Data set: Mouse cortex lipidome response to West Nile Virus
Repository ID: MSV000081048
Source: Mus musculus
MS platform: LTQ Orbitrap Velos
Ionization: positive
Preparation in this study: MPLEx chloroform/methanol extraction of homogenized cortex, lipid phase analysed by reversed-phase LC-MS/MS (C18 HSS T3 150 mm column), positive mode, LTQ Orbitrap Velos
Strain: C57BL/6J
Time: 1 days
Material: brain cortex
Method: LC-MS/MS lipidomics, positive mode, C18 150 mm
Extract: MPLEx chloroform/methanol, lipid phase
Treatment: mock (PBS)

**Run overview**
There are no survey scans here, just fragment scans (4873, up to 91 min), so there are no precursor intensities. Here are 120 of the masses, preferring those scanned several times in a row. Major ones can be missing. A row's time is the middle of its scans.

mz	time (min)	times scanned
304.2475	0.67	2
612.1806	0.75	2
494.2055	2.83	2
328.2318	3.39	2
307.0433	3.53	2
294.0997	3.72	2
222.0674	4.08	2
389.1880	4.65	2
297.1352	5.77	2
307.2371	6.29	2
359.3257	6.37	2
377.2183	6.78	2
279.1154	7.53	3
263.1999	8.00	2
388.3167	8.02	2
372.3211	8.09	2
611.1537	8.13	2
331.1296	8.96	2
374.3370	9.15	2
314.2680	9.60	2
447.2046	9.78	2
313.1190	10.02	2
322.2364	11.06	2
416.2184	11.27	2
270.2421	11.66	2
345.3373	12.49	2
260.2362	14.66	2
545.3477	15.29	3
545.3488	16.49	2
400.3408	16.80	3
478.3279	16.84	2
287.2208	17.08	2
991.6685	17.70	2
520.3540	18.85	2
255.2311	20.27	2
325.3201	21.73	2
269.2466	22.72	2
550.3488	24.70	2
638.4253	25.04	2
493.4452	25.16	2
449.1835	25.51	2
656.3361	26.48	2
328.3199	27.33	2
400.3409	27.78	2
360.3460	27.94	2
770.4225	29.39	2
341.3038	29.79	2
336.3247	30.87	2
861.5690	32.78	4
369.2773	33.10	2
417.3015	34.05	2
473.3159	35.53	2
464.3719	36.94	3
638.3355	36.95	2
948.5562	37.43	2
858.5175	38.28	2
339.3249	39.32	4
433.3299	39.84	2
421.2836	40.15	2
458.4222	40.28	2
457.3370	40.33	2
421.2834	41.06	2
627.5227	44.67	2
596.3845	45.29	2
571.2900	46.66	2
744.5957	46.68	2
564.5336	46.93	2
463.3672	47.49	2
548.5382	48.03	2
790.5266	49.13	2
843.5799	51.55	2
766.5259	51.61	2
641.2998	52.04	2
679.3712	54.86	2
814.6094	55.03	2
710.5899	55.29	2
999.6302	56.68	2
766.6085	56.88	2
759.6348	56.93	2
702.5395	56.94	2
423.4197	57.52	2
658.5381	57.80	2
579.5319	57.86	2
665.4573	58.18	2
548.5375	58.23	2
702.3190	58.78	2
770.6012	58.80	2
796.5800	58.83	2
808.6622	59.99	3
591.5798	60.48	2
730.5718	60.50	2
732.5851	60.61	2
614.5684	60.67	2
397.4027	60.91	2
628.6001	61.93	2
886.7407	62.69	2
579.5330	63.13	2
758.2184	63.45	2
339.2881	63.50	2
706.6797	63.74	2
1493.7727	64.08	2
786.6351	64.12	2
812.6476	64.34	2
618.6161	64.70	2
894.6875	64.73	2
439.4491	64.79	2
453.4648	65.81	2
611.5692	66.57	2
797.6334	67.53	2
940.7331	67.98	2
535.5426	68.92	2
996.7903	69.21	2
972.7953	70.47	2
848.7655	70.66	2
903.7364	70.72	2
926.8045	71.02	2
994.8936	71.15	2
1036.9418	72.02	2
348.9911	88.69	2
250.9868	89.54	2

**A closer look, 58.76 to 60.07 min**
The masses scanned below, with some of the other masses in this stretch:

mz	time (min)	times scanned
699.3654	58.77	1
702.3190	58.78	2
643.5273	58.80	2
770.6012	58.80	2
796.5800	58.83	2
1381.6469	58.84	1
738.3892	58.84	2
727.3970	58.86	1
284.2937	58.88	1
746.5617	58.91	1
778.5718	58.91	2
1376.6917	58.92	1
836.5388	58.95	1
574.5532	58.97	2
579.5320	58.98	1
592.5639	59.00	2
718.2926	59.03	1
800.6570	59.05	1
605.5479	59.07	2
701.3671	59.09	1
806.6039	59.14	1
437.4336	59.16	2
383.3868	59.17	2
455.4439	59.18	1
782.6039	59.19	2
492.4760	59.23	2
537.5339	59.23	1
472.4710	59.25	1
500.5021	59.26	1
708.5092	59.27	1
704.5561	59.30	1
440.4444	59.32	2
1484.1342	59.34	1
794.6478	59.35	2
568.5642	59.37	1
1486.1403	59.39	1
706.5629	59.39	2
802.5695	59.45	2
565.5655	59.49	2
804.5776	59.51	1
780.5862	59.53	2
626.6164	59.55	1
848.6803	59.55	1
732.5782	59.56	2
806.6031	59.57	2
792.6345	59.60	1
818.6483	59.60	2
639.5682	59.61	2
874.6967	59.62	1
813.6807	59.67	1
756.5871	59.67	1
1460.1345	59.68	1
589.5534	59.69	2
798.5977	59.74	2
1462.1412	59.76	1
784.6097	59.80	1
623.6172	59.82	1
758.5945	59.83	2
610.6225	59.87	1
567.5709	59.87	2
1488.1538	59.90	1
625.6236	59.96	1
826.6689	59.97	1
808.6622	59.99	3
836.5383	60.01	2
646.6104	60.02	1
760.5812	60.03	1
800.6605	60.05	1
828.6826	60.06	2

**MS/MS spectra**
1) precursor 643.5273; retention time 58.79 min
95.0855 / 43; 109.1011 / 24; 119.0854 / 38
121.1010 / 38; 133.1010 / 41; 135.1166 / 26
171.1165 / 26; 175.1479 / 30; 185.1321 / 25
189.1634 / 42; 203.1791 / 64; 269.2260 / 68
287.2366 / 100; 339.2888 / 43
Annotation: Ion C41H71O5+, likely [M+H]+ of C41H70O5; structure open. Estimated probability 0.99. Likely class: Glycerolipids.
Annotated peaks: m/z 95.0855 C7H11+; m/z 109.1011 C8H13+; m/z 119.0854 C9H11+; m/z 121.1010 C9H13+; m/z 133.1010 C10H13+; m/z 135.1166 C10H15+; m/z 171.1165 C13H15+; m/z 175.1479 C13H19+; m/z 185.1321 C14H17+; m/z 189.1634 C14H21+; m/z 203.1791 C15H23+; m/z 269.2260 C20H29+; m/z 287.2366 C20H31O+; m/z 339.2888 C21H39O3+

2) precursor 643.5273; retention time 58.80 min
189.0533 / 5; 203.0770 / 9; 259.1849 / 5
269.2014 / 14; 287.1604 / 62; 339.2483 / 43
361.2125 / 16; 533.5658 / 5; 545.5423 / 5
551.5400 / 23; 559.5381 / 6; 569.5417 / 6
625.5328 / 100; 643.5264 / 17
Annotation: Composition C41H71O5+; not identified further. This scan alone may not settle the call. Some main peaks are unassigned, so the spectrum may be mixed.

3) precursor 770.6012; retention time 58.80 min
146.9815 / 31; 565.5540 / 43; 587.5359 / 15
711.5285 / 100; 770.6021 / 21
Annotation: Ion C42H86NNaO7P+, likely [M+Na]+ of C42H86NO7P; structure open. Estimated probability 0.77. Likely class: Glycerophospholipids. This scan alone may not settle the call.
Annotated peaks: m/z 146.9815 C2H5NaO4P+; m/z 565.5540 C37H73O3+; m/z 587.5359 C37H72NaO3+ loss of C5H14NO4P; m/z 711.5285 C39H77NaO7P+ loss of C3H9N; m/z 770.6021 C42H86NNaO7P+ precursor

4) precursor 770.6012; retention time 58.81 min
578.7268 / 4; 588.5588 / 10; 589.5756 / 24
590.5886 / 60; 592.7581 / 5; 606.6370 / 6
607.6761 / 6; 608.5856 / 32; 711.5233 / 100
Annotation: Composition C42H86NNaO7P+; not identified further. Estimated probability 0.96. Likely class: Glycerophospholipids. This scan alone may not settle the call.

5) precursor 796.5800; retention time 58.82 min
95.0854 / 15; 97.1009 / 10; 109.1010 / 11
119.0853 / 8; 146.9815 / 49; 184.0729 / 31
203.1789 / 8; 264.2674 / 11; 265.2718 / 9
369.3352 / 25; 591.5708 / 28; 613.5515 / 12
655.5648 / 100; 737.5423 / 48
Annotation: Best ion formula, uncertain: C45H83NO8P+. This scan alone may not settle the call. Estimated probability 0.83.
Annotated peaks: m/z 95.0854 C7H11+; m/z 97.1009 C7H13+; m/z 109.1010 C8H13+; m/z 119.0853 C9H11+; m/z 184.0729 C5H15NO4P+; m/z 203.1789 C15H23+; m/z 264.2674 C18H34N+; m/z 369.3352 C23H45O3+; m/z 591.5708 C39H75O3+; m/z 655.5648 C43H75O4+ loss of C2H8NO4P

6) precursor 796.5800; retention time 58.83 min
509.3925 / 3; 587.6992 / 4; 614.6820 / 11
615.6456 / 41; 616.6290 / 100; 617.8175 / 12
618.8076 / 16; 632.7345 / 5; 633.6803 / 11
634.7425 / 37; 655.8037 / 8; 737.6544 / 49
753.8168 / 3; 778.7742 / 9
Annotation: Best ion formula, uncertain: C45H83NO8P+. This scan alone may not settle the call. Some main peaks are unassigned, so the spectrum may be mixed.

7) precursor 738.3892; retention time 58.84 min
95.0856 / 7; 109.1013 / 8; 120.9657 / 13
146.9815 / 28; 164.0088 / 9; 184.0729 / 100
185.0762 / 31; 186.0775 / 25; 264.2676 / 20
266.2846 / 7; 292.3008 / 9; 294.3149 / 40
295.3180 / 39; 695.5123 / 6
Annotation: Small ions: 109.1013 C8H13+, 95.0856 C7H11+.

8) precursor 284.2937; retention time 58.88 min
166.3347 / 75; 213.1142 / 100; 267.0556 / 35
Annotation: Best ion formula, uncertain: C18H38NO+. This scan alone may not settle the call.

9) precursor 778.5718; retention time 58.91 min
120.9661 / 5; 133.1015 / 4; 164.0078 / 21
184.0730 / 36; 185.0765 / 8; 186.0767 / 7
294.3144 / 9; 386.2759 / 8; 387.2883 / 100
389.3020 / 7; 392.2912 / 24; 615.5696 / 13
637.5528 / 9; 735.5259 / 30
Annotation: Composition C45H81NO7P+; not identified further. Estimated probability 0.91. Likely class: Glycerophospholipids.
Annotated peaks: m/z 184.0730 C5H15NO4P+; m/z 294.3144 C20H40N+; m/z 387.2883 C25H39O3+; m/z 392.2912 C20H43NO4P+; m/z 615.5696 C41H75O3+ loss of C4H6NO4P

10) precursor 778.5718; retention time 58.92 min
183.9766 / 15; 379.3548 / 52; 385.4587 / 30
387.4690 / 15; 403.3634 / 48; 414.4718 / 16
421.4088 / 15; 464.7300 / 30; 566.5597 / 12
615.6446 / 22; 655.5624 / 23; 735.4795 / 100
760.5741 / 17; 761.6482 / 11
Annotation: Best ion formula, uncertain: C45H81NO7P+.

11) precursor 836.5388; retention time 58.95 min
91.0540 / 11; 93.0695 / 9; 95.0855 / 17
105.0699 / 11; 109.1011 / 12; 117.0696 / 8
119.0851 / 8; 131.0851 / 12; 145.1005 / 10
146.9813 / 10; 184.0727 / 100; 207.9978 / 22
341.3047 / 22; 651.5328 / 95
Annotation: Lipid PS 40:6 (C46H78NO10P, [M+H]+); chains and positions are not fixed. Estimated probability 0.96.
Annotated peaks: m/z 91.0540 C7H7+; m/z 93.0695 C7H9+; m/z 95.0855 C7H11+; m/z 105.0699 C8H9+; m/z 109.1011 C8H13+; m/z 117.0696 C9H9+; m/z 119.0851 C9H11+; m/z 131.0851 C10H11+; m/z 145.1005 C11H13+; m/z 184.0727 C5H15NO4P+; m/z 341.3047 C21H41O3+

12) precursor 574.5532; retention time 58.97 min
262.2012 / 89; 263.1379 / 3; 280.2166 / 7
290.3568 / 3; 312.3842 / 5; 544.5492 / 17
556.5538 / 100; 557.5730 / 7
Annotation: Composition C38H72NO2+; not identified further. This scan alone may not settle the call. Some main peaks are unassigned, so the spectrum may be mixed.

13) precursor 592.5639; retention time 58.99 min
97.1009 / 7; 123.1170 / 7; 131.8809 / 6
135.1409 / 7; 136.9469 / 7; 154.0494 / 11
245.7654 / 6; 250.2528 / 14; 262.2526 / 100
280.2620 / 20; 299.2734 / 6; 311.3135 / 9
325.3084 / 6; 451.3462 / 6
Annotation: A weak lead: Cer 38:2;O2, C38H73NO3, [M+H]+. Estimated probability 0.67.
Annotated peaks: m/z 97.1009 C7H13+; m/z 123.1170 C9H15+; m/z 250.2528 C17H32N+; m/z 262.2526 C18H32N+; m/z 280.2620 C18H34NO+; m/z 299.2734 C22H35+; m/z 325.3084 C21H41O2+

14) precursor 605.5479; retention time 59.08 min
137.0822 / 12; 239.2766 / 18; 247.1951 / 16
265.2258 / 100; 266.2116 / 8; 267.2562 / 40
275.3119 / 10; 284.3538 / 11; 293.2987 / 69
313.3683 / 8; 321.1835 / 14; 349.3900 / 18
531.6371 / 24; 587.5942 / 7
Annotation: Best ion formula, uncertain: C39H73O4+.

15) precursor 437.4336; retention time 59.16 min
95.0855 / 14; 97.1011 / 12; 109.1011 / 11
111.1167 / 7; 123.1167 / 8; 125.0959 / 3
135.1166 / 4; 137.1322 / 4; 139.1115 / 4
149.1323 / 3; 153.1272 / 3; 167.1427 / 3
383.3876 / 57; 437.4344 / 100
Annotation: Best ion formula, uncertain: C29H57O2+. This ion alone may not settle the call. Estimated probability 0.61.
Annotated peaks: m/z 95.0855 C7H11+; m/z 97.1011 C7H13+; m/z 109.1011 C8H13+; m/z 111.1167 C8H15+; m/z 123.1167 C9H15+; m/z 125.0959 C8H13O+; m/z 135.1166 C10H15+; m/z 137.1322 C10H17+; m/z 139.1115 C9H15O+; m/z 149.1323 C11H17+; m/z 153.1272 C10H17O+; m/z 167.1427 C11H19O+; m/z 383.3876 C25H51O2+ loss of C4H6; m/z 437.4344 C29H57O2+ precursor

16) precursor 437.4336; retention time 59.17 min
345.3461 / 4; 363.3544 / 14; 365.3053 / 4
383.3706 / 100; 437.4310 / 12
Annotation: Best ion formula, uncertain: C29H57O2+. This ion alone may not settle the call. Some main peaks are unassigned, so the spectrum may be mixed.

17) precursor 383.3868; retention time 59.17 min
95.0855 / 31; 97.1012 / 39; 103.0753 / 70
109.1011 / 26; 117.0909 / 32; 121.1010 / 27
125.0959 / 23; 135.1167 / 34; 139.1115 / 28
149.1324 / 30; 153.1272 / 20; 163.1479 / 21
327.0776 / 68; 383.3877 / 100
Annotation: Ion C25H51O2+, likely [M+H]+ of C25H50O2; structure open. Estimated probability 0.87. Likely class: Fatty Acyls.
Possible structures for C25H50O2 [M+H]+ (probability): Methyl tetracosanoate, CCCCCCCCCCCCCCCCCCCCCCCC(=O)OC: 38%; other: 62%
Annotated peaks: m/z 95.0855 C7H11+; m/z 97.1012 C7H13+; m/z 103.0753 C5H11O2+; m/z 109.1011 C8H13+; m/z 117.0909 C6H13O2+; m/z 121.1010 C9H13+; m/z 125.0959 C8H13O+; m/z 135.1167 C10H15+; m/z 139.1115 C9H15O+; m/z 149.1324 C11H17+; m/z 153.1272 C10H17O+; m/z 163.1479 C12H19+; m/z 383.3877 C25H51O2+ precursor

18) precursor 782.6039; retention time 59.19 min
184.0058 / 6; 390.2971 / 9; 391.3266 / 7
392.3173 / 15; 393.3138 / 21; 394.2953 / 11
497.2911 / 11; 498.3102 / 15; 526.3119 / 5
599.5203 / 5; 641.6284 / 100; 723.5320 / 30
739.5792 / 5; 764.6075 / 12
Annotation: Best ion formula, uncertain: C45H85NO7P+. This scan alone may not settle the call.

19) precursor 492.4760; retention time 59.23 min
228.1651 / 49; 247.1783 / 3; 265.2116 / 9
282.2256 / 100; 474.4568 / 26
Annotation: Composition C32H62NO2+; not identified further. This scan alone may not settle the call. Some main peaks are unassigned, so the spectrum may be mixed.

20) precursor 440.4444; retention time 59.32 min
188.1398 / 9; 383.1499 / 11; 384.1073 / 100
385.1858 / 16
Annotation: Best ion formula, uncertain: C28H58NO2+. Some main peaks are unassigned, so the spectrum may be mixed.

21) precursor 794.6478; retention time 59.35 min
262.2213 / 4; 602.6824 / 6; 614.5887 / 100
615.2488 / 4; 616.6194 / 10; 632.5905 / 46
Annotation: Ion C47H88NO8+, likely [M+H]+ of C47H87NO8; structure open. Estimated probability 0.80. Likely class: Sphingolipids.
Annotated peaks: m/z 614.5887 C41H76NO2+ loss of C6H12O6; m/z 632.5905 C45H76O+•

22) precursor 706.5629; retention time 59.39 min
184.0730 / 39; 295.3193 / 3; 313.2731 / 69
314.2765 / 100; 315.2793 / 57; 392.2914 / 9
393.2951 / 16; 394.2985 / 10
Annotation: Best ion formula, uncertain: C39H79NO7P+. What was isolated is the M+2 isotope of that ion. Estimated probability 0.61.

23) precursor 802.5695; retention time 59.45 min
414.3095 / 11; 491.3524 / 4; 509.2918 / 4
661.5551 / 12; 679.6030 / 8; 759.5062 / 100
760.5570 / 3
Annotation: Best ion formula, uncertain: C45H82NNaO7P+. This scan alone may not settle the call. Some main peaks are unassigned, so the spectrum may be mixed.

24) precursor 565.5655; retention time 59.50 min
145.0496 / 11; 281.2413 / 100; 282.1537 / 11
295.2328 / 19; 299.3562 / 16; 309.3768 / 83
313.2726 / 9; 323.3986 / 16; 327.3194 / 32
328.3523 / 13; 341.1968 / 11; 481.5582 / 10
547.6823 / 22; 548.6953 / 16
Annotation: Composition C36H73N2O2+; not identified further. This scan alone may not settle the call. Some main peaks are unassigned, so the spectrum may be mixed.

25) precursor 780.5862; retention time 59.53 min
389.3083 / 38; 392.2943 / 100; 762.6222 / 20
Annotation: Composition C45H83NO7P+; not identified further. Estimated probability 0.93. Likely class: Glycerophospholipids.
Annotated peaks: m/z 389.3083 C28H39N+•; m/z 392.2943 C27H38NO+

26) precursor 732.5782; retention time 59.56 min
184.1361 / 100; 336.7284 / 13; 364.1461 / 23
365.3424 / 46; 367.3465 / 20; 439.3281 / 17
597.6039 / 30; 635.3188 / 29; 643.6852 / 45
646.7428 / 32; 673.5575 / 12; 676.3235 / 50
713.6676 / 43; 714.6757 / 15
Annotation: Best ion formula, uncertain: C41H81NO7P+. What was isolated is the M+2 isotope of that ion.

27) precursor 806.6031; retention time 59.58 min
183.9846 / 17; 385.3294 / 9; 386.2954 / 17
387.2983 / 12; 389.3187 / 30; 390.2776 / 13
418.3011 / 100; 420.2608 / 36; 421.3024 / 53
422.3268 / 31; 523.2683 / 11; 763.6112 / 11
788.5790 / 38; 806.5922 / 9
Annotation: A weak lead: PE 42:4, C47H86NO8P, [M+H-H2O]+. Estimated probability 0.58.
Annotated peaks: m/z 385.3294 C23H45O4+; m/z 422.3268 C25H44NO4+

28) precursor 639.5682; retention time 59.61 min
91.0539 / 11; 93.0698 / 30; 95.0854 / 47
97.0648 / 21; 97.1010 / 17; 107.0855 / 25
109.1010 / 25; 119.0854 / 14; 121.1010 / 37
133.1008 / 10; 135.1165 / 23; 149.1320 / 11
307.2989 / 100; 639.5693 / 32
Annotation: Best ion formula, uncertain: C43H75O3+.
Annotated peaks: m/z 91.0539 C7H7+; m/z 93.0698 C7H9+; m/z 95.0854 C7H11+; m/z 97.0648 C6H9O+; m/z 97.1010 C7H13+; m/z 107.0855 C8H11+; m/z 109.1010 C8H13+; m/z 119.0854 C9H11+; m/z 121.1010 C9H13+; m/z 133.1008 C10H13+; m/z 135.1165 C10H15+; m/z 149.1320 C11H17+; m/z 307.2989 C21H39O+; m/z 639.5693 C43H75O3+ precursor

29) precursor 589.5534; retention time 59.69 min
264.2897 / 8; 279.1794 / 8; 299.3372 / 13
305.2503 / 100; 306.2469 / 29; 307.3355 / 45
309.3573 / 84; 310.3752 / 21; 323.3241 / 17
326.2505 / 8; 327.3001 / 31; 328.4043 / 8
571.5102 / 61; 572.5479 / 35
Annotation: Composition C39H73O3+; not identified further. This scan alone may not settle the call.

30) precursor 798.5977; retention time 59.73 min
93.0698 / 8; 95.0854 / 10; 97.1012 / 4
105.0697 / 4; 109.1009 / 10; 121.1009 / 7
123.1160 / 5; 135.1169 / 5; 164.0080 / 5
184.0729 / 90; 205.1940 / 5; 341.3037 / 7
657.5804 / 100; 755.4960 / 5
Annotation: Composition C45H85NO8P+; not identified further. Estimated probability 1.00. Likely class: Glycerophospholipids.
Annotated peaks: m/z 93.0698 C7H9+; m/z 95.0854 C7H11+; m/z 97.1012 C7H13+; m/z 105.0697 C8H9+; m/z 109.1009 C8H13+; m/z 121.1009 C9H13+; m/z 123.1160 C9H15+; m/z 135.1169 C10H15+; m/z 184.0729 C5H15NO4P+; m/z 205.1940 C15H25+; m/z 341.3037 C21H41O3+; m/z 657.5804 C43H77O4+ loss of C2H8NO4P

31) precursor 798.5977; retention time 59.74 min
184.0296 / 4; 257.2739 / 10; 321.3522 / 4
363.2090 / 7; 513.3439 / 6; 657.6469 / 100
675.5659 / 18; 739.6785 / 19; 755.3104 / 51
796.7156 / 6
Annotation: Composition C45H85NO8P+; not identified further. This scan alone may not settle the call.

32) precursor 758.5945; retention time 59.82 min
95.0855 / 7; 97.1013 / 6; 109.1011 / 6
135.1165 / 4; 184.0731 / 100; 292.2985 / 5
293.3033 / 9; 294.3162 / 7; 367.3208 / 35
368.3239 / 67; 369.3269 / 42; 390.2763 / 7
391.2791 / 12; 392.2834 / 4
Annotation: Small ions: 109.1011 C8H13+, 97.1013 C7H13+, 95.0855 C7H11+.

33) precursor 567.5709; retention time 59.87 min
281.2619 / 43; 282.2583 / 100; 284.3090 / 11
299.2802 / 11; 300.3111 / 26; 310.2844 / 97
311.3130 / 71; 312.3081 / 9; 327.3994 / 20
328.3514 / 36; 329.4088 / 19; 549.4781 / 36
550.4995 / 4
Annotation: Best ion formula, uncertain: C36H73N2O2+. What was isolated is the M+2 isotope of that ion.

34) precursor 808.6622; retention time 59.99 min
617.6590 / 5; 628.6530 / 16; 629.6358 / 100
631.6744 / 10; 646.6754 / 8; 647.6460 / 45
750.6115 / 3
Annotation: Composition C48H90NO8+; not identified further. This scan alone may not settle the call.

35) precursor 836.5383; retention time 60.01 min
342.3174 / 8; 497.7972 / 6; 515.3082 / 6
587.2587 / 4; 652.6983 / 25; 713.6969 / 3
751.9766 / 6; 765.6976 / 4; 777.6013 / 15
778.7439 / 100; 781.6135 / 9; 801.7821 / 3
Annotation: Composition C46H79NO10P+; not identified further. This scan alone may not settle the call. Some main peaks are unassigned, so the spectrum may be mixed.

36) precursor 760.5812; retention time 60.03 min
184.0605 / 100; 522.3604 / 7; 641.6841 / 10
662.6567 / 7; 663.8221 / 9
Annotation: Composition C42H83NO8P+; not identified further. Estimated probability 0.92. Likely class: Glycerophospholipids.
Annotated peaks: m/z 184.0605 C8H10NO4+

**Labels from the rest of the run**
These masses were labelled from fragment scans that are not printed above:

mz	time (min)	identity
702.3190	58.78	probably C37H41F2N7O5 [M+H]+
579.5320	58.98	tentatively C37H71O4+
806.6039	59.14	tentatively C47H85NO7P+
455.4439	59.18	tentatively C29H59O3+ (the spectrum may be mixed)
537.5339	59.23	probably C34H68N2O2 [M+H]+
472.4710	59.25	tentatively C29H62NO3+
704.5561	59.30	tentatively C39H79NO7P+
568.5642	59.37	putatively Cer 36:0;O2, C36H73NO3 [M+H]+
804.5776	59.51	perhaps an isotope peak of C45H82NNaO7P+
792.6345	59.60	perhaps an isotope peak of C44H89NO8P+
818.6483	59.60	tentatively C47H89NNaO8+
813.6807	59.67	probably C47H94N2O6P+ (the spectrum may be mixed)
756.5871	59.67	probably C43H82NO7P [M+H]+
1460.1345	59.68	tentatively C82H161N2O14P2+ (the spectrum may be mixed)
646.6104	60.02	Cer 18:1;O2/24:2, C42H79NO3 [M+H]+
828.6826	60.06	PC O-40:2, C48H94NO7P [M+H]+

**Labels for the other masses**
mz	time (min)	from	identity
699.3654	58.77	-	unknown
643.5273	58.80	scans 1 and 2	probably C41H70O5 [M+H]+
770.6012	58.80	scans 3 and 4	probably C42H86NO7P [M+Na]+
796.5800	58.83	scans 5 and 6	tentatively C45H83NO8P+
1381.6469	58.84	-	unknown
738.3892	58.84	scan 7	unknown
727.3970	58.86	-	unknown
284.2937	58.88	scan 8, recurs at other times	tentatively C18H38NO+ (perhaps background, or a peak's tail)
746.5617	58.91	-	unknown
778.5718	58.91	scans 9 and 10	C45H81NO7P+
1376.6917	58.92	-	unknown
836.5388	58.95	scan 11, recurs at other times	PS 40:6, C46H78NO10P [M+H]+ (perhaps background, or a peak's tail)
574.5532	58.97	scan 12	probably C38H72NO2+ (the spectrum may be mixed)
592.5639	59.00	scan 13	tentatively Cer 38:2;O2, C38H73NO3 [M+H]+
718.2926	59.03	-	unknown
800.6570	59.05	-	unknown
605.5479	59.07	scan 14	tentatively C39H73O4+
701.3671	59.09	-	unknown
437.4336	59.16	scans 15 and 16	tentatively C29H57O2+
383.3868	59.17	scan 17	probably C25H50O2 [M+H]+
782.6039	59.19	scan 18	tentatively C45H85NO7P+
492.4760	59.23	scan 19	probably C32H62NO2+ (the spectrum may be mixed)
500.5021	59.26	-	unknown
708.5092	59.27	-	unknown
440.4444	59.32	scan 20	tentatively C28H58NO2+ (the spectrum may be mixed)
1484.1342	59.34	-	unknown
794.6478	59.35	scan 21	probably C47H87NO8 [M+H]+
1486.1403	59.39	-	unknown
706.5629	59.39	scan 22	perhaps an isotope peak of C39H79NO7P+
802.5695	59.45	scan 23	tentatively C45H82NNaO7P+ (the spectrum may be mixed)
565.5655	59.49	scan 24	probably C36H73N2O2+ (the spectrum may be mixed)
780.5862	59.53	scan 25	C45H83NO7P+
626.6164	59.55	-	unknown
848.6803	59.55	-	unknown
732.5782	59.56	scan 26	perhaps an isotope peak of C41H81NO7P+
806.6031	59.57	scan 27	tentatively PE 42:4, C47H86NO8P [M+H-H2O]+
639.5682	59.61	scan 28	tentatively C43H75O3+
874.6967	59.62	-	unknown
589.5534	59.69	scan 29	probably C39H73O3+
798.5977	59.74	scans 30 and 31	C45H85NO8P+
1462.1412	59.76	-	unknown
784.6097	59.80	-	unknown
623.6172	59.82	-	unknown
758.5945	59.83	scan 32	unknown
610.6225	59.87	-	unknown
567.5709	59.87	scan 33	perhaps an isotope peak of C36H73N2O2+
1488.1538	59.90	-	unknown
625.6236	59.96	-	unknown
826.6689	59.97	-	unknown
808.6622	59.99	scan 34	probably C48H90NO8+
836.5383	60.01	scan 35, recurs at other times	probably C46H79NO10P+ (the spectrum may be mixed) (perhaps background, or a peak's tail)
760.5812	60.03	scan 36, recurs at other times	C42H83NO8P+ (perhaps background, or a peak's tail)
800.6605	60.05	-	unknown